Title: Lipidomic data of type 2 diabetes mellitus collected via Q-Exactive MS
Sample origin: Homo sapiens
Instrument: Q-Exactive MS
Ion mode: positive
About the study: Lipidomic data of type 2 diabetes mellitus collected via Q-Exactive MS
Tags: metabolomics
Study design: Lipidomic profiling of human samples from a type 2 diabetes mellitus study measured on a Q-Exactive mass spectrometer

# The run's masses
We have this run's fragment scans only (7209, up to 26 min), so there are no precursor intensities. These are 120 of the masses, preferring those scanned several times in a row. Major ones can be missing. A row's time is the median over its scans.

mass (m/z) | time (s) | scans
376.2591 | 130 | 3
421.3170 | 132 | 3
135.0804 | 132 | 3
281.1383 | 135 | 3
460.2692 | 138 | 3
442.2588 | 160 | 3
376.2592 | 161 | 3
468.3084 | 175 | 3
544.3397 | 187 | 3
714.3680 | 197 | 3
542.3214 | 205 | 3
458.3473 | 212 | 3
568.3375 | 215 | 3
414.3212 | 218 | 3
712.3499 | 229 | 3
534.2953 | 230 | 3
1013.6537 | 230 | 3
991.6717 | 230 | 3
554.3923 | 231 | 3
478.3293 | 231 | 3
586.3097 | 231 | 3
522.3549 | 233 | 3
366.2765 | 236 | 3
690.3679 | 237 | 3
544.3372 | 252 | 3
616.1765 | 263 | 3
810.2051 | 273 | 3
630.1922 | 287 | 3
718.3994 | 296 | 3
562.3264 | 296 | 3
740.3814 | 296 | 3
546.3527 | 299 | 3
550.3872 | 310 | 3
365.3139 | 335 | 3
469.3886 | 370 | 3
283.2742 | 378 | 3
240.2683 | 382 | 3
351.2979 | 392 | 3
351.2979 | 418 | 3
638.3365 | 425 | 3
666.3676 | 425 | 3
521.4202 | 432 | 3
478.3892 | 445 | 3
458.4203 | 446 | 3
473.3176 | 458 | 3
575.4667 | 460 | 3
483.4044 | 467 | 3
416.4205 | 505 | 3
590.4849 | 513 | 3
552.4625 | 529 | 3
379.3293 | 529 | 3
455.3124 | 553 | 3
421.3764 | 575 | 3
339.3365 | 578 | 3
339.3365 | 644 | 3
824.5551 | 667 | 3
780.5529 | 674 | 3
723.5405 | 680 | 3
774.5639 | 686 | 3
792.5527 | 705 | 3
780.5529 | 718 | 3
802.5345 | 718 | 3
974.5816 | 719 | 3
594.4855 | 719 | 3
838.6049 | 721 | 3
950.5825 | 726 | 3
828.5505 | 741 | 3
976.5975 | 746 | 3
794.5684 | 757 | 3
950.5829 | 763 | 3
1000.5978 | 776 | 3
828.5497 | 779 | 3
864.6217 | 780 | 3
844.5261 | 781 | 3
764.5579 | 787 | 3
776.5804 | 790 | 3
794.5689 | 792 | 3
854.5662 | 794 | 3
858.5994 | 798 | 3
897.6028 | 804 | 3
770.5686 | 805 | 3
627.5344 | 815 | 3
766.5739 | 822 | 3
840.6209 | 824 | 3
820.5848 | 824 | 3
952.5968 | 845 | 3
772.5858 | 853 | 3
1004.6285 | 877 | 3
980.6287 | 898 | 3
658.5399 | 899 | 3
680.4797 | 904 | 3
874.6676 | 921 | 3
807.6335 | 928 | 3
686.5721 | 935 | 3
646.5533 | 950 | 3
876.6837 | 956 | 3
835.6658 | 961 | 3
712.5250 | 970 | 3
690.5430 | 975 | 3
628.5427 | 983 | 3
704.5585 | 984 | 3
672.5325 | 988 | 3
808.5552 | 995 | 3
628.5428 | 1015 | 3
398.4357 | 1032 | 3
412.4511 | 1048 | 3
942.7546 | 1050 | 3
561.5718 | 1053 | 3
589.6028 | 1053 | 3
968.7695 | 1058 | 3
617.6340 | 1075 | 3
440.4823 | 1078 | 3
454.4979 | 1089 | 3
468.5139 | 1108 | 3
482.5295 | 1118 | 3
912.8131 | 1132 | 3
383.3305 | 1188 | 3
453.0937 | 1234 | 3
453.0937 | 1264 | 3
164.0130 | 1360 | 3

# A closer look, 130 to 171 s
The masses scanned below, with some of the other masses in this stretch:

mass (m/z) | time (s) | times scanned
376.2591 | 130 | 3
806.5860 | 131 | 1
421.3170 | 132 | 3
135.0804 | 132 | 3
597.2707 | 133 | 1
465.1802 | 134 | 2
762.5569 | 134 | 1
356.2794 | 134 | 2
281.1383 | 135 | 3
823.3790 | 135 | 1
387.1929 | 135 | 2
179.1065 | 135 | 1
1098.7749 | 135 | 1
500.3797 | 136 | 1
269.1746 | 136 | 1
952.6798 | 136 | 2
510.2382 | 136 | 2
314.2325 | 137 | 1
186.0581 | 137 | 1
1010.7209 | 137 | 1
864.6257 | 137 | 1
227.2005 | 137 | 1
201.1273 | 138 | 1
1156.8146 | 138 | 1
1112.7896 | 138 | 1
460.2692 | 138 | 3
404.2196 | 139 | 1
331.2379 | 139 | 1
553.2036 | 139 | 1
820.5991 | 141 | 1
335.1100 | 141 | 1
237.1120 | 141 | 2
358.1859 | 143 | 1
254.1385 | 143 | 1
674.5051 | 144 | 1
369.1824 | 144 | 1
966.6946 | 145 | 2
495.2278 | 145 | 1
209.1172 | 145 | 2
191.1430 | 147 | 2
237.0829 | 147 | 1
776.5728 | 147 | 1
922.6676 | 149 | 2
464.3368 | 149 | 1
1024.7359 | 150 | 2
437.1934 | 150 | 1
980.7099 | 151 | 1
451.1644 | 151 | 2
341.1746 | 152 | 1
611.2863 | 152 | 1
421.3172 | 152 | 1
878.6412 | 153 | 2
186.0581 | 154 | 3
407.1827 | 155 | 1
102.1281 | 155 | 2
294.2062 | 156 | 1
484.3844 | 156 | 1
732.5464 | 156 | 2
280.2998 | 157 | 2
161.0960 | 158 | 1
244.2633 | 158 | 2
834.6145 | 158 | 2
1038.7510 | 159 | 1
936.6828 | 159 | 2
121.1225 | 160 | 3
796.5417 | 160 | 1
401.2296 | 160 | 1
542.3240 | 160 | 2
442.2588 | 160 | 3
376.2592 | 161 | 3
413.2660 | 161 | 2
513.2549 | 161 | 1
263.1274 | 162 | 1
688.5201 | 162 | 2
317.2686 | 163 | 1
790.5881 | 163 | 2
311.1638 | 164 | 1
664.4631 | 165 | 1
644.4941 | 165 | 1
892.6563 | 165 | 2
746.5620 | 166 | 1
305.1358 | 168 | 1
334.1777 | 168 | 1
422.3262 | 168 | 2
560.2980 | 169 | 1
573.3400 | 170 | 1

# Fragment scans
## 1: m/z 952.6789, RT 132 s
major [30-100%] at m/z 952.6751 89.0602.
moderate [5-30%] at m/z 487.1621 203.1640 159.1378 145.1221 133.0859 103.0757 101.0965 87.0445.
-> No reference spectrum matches. No formula scored well. Low-mass fragments fit 133.0859 C6H13O3+, 103.0757 C5H11O2+, 101.0965 C6H13O+, 89.0602 C4H9O2+, 87.0445 C4H7O2+. Often a marker: 133.0859 (polyethylene glycol unit), 89.0602 (polyethylene glycol unit); isomers are possible.

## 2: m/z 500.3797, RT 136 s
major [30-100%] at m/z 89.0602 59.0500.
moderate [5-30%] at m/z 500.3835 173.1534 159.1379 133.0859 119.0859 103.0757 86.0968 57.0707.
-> Ion C24H54NO9+, likely [M+NH4]+ of C24H50O9; structure open. Estimated probability 0.93. Likely class: Organooxygen compounds.
Assigned peaks:
500.3835 = precursor
173.1534 = C10H21O2+
159.1379 = C9H19O2+
133.0859 = C6H13O3+
119.0859 = C9H11+
103.0757 = C5H11O2+
89.0602 = C4H9O2+
59.0500 = C3H7O+
57.0707 = C4H9+

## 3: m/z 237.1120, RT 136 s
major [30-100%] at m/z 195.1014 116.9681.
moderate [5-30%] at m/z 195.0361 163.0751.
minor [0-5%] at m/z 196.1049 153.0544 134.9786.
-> Ion formula C13H17O4+; adduct and structure open. Estimated probability 0.94.
Assigned peaks:
195.1014 = C11H15O3+
163.0751 = C10H11O2+

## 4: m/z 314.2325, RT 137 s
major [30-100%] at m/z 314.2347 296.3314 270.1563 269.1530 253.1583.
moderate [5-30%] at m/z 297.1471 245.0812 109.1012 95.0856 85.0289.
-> Best ion formula, uncertain: C17H32NO4+. A better scan would help confirm this. Some main peaks are unassigned, so the spectrum may be mixed.

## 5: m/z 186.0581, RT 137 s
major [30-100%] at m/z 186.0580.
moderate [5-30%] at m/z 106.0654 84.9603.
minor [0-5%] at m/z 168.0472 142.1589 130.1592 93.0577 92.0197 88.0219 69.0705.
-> Best ion formula, uncertain: C8H12NO2S+. Estimated probability 0.62.
Assigned peaks:
186.0580 = precursor
106.0654 = C7H8N+
93.0577 = C6H7N+•
88.0219 = C3H6NS+
69.0705 = C5H9+

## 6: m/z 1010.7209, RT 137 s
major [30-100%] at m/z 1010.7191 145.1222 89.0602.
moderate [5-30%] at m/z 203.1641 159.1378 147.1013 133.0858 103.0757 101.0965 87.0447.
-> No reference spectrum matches. No formula scored well. Low-mass fragments fit 133.0858 C6H13O3+, 103.0757 C5H11O2+, 101.0965 C6H13O+, 89.0602 C4H9O2+, 87.0447 C4H7O2+. Often a marker: 133.0858 (polyethylene glycol unit), 89.0602 (polyethylene glycol unit); isomers are possible.

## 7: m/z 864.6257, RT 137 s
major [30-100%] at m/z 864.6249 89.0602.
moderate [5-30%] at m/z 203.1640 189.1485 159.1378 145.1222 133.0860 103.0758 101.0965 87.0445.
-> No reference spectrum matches. No formula scored well. Low-mass fragments fit 133.0860 C6H13O3+, 103.0758 C5H11O2+, 101.0965 C6H13O+, 89.0602 C4H9O2+, 87.0445 C4H7O2+. Often a marker: 133.0860 (polyethylene glycol unit), 89.0602 (polyethylene glycol unit); isomers are possible.

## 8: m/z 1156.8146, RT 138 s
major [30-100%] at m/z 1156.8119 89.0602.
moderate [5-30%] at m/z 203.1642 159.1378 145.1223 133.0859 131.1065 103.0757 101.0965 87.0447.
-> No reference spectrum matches. No formula scored well. Low-mass fragments fit 145.1223 C8H17O2+, 133.0859 C6H13O3+, 103.0757 C5H11O2+, 101.0965 C6H13O+, 89.0602 C4H9O2+, 87.0447 C4H7O2+. Often a marker: 133.0859 (polyethylene glycol unit), 89.0602 (polyethylene glycol unit); isomers are possible.

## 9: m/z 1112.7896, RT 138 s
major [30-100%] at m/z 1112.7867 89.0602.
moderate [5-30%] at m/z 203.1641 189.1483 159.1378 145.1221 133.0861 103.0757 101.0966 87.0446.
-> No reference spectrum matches. No formula scored well. Low-mass fragments fit 133.0861 C6H13O3+, 103.0757 C5H11O2+, 101.0966 C6H13O+, 89.0602 C4H9O2+, 87.0446 C4H7O2+. Often a marker: 133.0861 (polyethylene glycol unit), 89.0602 (polyethylene glycol unit); isomers are possible.

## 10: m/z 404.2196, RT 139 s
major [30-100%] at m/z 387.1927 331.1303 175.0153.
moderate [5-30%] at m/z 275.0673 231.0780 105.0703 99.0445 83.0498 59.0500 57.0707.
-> Likely metal adduct ion. Estimated probability 0.57.

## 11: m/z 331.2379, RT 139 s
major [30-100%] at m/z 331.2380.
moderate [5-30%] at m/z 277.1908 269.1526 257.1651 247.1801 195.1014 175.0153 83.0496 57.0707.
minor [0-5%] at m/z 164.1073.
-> Ion C20H31N2O2+, likely [M+H]+ of C20H30N2O2; structure open.

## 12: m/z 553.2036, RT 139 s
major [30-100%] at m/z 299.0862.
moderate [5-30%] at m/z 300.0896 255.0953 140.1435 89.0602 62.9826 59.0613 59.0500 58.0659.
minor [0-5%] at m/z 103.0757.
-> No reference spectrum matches. No formula scored well. Low-mass fragments fit 140.1435 C9H18N+, 89.0602 C4H9O2+.

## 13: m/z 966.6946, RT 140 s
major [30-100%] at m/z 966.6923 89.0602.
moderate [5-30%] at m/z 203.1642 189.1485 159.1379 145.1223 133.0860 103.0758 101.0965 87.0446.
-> Best ion formula, uncertain: C47H100NO18+. This spectrum alone may not be enough to confirm it. Estimated probability 0.51.
Possible structures for C47H96O18 [M+NH4]+ (probability):
0.13 CCCCCCCCCCCCCOCCOCCOCCOCCOCCOCCOCCOCCOCCOCCOCCOCCOCCOCCOCCOCCOCCO
0.05 CC(C)CCCCCCCCCCOCCOCCOCCOCCOCCOCCOCCOCCOCCOCCOCCOCCOCCOCCOCCOCCOCCO
0.82 none of these
Assigned peaks:
966.6923 = precursor
203.1642 = C11H23O3+
189.1485 = C10H21O3+
159.1379 = C9H19O2+
145.1223 = C8H17O2+
133.0860 = C6H13O3+
103.0758 = C5H11O2+
101.0965 = C6H13O+
89.0602 = C4H9O2+
87.0446 = C4H7O2+

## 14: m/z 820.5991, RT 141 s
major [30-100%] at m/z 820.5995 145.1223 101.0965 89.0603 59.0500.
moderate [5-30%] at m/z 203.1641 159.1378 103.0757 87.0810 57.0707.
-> Best ion formula, uncertain: C40H86NO15+. Estimated probability 0.58.
Assigned peaks:
820.5995 = precursor
203.1641 = C11H23O3+
159.1378 = C9H19O2+
145.1223 = C8H17O2+
103.0757 = C5H11O2+
101.0965 = C6H13O+
89.0603 = C4H9O2+
87.0810 = C5H11O+
59.0500 = C3H7O+
57.0707 = C4H9+

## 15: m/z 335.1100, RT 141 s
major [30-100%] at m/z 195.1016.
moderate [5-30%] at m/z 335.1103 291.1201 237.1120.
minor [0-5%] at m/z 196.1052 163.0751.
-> Ion C15H20NaO7+, likely [M+Na]+ of C15H20O7; structure open. Estimated probability 0.93.
Assigned peaks:
335.1103 = precursor
291.1201 = C14H20NaO5+
237.1120 = C13H17O4+
195.1016 = C11H15O3+

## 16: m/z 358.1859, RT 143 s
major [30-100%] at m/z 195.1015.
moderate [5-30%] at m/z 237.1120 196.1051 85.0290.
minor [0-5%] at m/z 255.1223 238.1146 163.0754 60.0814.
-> Ion formula C17H28NO7+; adduct and structure open. Estimated probability 0.97.
Assigned peaks:
237.1120 = C13H17O4+
195.1015 = C11H15O3+
85.0290 = C4H5O2+

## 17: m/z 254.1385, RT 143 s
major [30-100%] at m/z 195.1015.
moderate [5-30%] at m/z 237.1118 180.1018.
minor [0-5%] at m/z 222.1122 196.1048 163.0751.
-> Ion formula C13H20NO4+; adduct and structure open. Estimated probability 0.99.
Assigned peaks:
222.1122 = C12H16NO3+
195.1015 = C11H15O3+
180.1018 = C10H14NO2+
163.0751 = C10H11O2+

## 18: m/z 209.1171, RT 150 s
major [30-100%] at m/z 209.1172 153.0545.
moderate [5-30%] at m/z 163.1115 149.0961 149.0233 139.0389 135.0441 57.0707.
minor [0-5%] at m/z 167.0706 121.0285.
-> Ion formula C12H17O3+; adduct and structure open. Estimated probability 1.00.
Assigned peaks:
209.1172 = precursor
167.0706 = C9H11O3+
163.1115 = C11H15O+
153.0545 = C8H9O3+
149.0961 = C10H13O+
139.0389 = C7H7O3+
135.0441 = C8H7O2+
121.0285 = C7H5O2+
57.0707 = C4H9+

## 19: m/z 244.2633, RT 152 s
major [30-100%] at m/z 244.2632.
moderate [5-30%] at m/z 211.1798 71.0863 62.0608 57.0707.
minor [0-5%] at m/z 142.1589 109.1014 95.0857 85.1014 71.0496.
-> Ion C15H34NO+, likely [M+H]+ of C15H33NO; structure open. Estimated probability 0.92.
Possible structures for C15H33NO [M+H]+ (probability):
0.15 2-(tridecan-2-ylamino)ethanol, CCCCCCCCCCCC(C)NCCO
0.85 none of these
Assigned peaks:
244.2632 = precursor
142.1589 = C9H20N+
109.1014 = C8H13+
95.0857 = C7H11+
85.1014 = C6H13+
71.0863 = C5H11+
71.0496 = C4H7O+
62.0608 = C2H8NO+
57.0707 = C4H9+

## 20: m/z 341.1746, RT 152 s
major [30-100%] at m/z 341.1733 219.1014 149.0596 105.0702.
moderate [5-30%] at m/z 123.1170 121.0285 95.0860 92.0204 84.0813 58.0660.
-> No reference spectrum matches. No formula scored well. Low-mass fragments fit 123.1170 C9H15+, 121.0285 C7H5O2+, 105.0702 C8H9+, 95.0860 C7H11+, 84.0813 C5H10N+.

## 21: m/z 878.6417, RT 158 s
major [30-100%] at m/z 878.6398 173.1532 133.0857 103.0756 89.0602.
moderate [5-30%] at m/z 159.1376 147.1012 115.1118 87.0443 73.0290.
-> Best ion formula, uncertain: C43H92NO16+. Estimated probability 0.70.
Assigned peaks:
878.6398 = precursor
173.1532 = C10H21O2+
159.1376 = C9H19O2+
147.1012 = C7H15O3+
133.0857 = C6H13O3+
115.1118 = C7H15O+
103.0756 = C5H11O2+
89.0602 = C4H9O2+
87.0443 = C4H7O2+
73.0290 = C3H5O2+

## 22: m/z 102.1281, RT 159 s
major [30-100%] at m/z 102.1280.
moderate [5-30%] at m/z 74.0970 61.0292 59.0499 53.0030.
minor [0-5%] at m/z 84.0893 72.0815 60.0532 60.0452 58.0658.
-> Best ion formula, uncertain: C6H16N+.

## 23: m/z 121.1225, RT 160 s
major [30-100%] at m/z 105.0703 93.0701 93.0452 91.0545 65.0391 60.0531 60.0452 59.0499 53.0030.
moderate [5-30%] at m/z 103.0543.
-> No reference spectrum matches. No formula scored well.

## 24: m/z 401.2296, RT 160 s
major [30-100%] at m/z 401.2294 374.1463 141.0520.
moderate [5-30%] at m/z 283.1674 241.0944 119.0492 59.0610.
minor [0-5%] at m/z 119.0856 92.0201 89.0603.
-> Best ion formula, uncertain: C22H34NaO5+. Estimated probability 0.78.
Assigned peaks:
401.2294 = precursor
283.1674 = C17H24NaO2+
141.0520 = C5H10NaO3+
119.0856 = C9H11+
119.0492 = C8H7O+

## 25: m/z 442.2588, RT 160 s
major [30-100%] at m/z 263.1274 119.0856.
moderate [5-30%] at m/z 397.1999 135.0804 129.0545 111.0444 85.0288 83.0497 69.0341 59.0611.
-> Best ion formula, uncertain: C26H36NO5+. This ion alone may not settle the call. Estimated probability 0.68.
Assigned peaks:
135.0804 = C9H11O+
129.0545 = C6H9O3+
119.0856 = C9H11+
111.0444 = C6H7O2+
85.0288 = C4H5O2+
83.0497 = C5H7O+
69.0341 = C4H5O+

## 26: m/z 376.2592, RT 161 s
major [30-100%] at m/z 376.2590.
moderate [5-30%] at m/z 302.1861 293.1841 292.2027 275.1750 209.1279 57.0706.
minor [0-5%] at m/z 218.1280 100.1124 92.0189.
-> Ion formula C21H34N3O3+; adduct and structure open.

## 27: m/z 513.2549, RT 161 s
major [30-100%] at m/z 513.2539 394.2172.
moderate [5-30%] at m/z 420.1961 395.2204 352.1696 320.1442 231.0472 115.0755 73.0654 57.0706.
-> Ion C32H34FN2O3+, likely [M+H]+ of C32H33FN2O3; structure open. Estimated probability 0.92.
Possible structures for C32H33FN2O3 [M+H]+ (probability):
0.22 COC(=O)CCCCn1c(-c2ccc(F)cc2)c(-c2ccccc2)c(C(=O)Nc2ccccc2)c1C(C)C (in silico)
0.78 none of these
Assigned peaks:
513.2539 = precursor
420.1961 = C29H26NO2+
394.2172 = C28H28NO+
352.1696 = C25H22NO+
320.1442 = C24H18N+
115.0755 = C6H11O2+
73.0654 = C4H9O+
57.0706 = C4H9+

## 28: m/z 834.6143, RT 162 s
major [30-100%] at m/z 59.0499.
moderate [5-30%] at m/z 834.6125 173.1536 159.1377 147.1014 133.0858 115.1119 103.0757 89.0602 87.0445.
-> Ion C41H88NO15+, likely [M+NH4]+ of C41H84O15; structure open. Estimated probability 0.74.
Assigned peaks:
834.6125 = precursor
173.1536 = C10H21O2+
159.1377 = C9H19O2+
147.1014 = C7H15O3+
133.0858 = C6H13O3+
115.1119 = C7H15O+
103.0757 = C5H11O2+
89.0602 = C4H9O2+
87.0445 = C4H7O2+
59.0499 = C3H7O+

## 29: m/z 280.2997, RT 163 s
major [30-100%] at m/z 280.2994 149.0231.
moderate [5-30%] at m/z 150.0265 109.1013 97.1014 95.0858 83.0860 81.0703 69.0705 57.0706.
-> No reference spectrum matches. No formula scored well. Low-mass fragments fit 109.1013 C8H13+, 97.1014 C7H13+, 95.0858 C7H11+, 83.0860 C6H11+, 81.0703 C6H9+, 69.0705 C5H9+.

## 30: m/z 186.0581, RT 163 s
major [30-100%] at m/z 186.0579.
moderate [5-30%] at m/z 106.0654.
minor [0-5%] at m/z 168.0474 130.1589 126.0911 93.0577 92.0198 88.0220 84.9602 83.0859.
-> Best ion formula, uncertain: C8H12NO2S+. Estimated probability 0.62.
Assigned peaks:
186.0579 = precursor
168.0474 = C8H10NOS+
126.0911 = C7H12NO+
106.0654 = C7H8N+
93.0577 = C6H7N+•
88.0220 = C3H6NS+
83.0859 = C6H11+

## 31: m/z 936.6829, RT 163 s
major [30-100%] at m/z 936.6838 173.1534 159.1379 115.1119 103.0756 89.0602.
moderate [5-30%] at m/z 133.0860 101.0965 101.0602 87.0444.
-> Best ion formula, uncertain: C46H98NO17+. This spectrum alone may not be enough to confirm it. Estimated probability 0.69.
Possible structures for C46H94O17 [M+NH4]+ (probability):
0.10 CCCCCCCCCCOCC(C)OCC(C)OCC(C)OCC(C)OCCOCCOCCOCCOCCOCCOCCOCCOCCOCCOCCOCCO (in silico)
0.90 none of these
Assigned peaks:
936.6838 = precursor
173.1534 = C10H21O2+
159.1379 = C9H19O2+
133.0860 = C6H13O3+
115.1119 = C7H15O+
103.0756 = C5H11O2+
101.0965 = C6H13O+
101.0602 = C5H9O2+
89.0602 = C4H9O2+
87.0444 = C4H7O2+

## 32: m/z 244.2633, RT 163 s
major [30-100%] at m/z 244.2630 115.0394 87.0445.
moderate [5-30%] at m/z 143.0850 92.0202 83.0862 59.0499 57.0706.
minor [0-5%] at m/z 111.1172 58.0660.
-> Best ion formula, uncertain: C15H34NO+.

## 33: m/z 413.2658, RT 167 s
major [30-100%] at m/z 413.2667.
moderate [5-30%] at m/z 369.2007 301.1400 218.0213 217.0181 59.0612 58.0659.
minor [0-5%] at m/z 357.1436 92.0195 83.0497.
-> Best ion formula, uncertain: C24H38NaO4+. A better scan would help confirm this.

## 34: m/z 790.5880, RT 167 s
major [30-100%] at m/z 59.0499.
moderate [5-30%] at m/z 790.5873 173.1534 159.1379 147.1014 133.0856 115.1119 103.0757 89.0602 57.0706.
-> Ion C39H84NO14+, likely [M+NH4]+ of C39H80O14; structure open. Estimated probability 0.82.
Assigned peaks:
790.5873 = precursor
173.1534 = C10H21O2+
159.1379 = C9H19O2+
147.1014 = C7H15O3+
133.0856 = C6H13O3+
115.1119 = C7H15O+
103.0757 = C5H11O2+
89.0602 = C4H9O2+
59.0499 = C3H7O+
57.0706 = C4H9+

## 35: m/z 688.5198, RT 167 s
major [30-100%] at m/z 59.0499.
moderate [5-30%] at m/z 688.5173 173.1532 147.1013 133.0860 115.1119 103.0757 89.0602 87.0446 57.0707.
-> Ion C34H74NO12+, likely [M+NH4]+ of C34H70O12; structure open. Estimated probability 0.86. Likely class: Organooxygen compounds.
Possible structures for C34H70O12 [M+NH4]+ (probability):
0.12 CCCCOCC(C)OCC(C)OCC(C)OCC(C)OCC(C)OCC(C)OCC(C)OCCOCCOCCOCCOC (in silico)
0.06 CCCCOCC(C)OCC(C)OCC(C)OCC(C)OCC(C)OCC(C)OCC(C)OCC(C)OCCOCCOCCO (in silico)
0.82 none of these
Assigned peaks:
688.5173 = precursor
173.1532 = C10H21O2+
147.1013 = C7H15O3+
133.0860 = C6H13O3+
115.1119 = C7H15O+
103.0757 = C5H11O2+
89.0602 = C4H9O2+
87.0446 = C4H7O2+
59.0499 = C3H7O+
57.0707 = C4H9+

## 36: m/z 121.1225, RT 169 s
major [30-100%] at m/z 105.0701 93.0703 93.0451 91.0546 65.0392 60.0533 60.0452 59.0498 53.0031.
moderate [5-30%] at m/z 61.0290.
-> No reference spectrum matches. No formula scored well.

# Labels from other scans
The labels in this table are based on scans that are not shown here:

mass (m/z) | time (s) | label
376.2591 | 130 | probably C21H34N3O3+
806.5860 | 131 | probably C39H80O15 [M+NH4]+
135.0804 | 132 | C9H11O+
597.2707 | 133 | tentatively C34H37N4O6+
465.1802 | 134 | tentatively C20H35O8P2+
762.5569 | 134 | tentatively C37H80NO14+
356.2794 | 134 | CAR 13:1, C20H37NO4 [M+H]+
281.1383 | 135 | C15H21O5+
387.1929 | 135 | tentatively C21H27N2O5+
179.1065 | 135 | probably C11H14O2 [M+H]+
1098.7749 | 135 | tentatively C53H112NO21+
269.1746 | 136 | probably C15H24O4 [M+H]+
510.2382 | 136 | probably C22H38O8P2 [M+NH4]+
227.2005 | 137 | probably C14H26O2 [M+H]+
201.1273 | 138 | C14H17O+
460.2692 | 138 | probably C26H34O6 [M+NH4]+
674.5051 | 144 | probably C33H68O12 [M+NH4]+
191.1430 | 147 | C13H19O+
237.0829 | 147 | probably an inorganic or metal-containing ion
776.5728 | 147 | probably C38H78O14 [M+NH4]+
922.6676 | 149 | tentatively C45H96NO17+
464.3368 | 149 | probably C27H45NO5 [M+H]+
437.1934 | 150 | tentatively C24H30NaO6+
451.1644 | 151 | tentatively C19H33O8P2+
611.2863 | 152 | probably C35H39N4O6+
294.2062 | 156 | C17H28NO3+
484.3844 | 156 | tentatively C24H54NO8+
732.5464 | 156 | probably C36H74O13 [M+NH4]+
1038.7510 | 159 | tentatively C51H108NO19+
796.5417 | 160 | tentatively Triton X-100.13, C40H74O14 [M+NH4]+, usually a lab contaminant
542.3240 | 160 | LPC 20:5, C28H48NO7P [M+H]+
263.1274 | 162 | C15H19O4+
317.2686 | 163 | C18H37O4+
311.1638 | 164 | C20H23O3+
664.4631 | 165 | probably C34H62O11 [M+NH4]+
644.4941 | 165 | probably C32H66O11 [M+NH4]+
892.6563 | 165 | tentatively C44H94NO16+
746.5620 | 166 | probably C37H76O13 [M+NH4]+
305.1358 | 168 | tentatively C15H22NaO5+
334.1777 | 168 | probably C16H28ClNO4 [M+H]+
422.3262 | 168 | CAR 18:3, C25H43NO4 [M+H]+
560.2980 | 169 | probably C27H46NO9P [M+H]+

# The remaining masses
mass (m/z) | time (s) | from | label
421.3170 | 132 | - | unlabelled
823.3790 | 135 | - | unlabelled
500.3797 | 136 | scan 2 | probably C24H50O9 [M+NH4]+
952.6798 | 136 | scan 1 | unlabelled
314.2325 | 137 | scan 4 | tentatively C17H32NO4+ (the spectrum may be mixed)
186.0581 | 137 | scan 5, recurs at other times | tentatively C8H12NO2S+ (perhaps background, or a peak's tail)
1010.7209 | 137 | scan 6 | unlabelled
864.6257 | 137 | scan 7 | unlabelled
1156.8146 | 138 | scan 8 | unlabelled
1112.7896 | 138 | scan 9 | unlabelled
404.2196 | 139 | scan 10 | probably a metal adduct ion
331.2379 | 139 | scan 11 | probably C20H30N2O2 [M+H]+
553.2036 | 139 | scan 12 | unlabelled
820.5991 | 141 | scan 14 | tentatively C40H86NO15+
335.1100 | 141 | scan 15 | probably C15H20O7 [M+Na]+
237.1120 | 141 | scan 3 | C13H17O4+
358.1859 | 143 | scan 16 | C17H28NO7+
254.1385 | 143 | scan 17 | C13H20NO4+
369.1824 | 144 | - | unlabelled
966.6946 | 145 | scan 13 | tentatively C47H100NO18+
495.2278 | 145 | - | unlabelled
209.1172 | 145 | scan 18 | C12H17O3+
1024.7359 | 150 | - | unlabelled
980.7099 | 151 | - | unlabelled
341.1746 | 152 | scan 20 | unlabelled
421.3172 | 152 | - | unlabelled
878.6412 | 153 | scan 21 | tentatively C43H92NO16+
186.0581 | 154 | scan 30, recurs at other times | tentatively C8H12NO2S+ (perhaps background, or a peak's tail)
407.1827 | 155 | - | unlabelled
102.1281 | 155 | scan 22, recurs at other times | tentatively C6H16N+ (perhaps background, or a peak's tail)
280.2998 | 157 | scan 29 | unlabelled
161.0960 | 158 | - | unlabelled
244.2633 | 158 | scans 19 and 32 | probably C15H33NO [M+H]+
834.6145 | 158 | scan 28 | probably C41H84O15 [M+NH4]+
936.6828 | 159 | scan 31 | tentatively C46H98NO17+
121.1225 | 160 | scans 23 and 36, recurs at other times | unlabelled (perhaps background, or a peak's tail)
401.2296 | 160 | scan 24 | tentatively C22H34NaO5+
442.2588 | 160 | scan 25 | tentatively C26H36NO5+
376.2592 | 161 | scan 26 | probably C21H34N3O3+
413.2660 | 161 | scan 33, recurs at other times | tentatively C24H38NaO4+ (perhaps background, or a peak's tail)
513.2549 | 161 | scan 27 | probably C32H33FN2O3 [M+H]+
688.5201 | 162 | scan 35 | probably C34H70O12 [M+NH4]+
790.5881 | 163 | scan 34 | probably C39H80O14 [M+NH4]+
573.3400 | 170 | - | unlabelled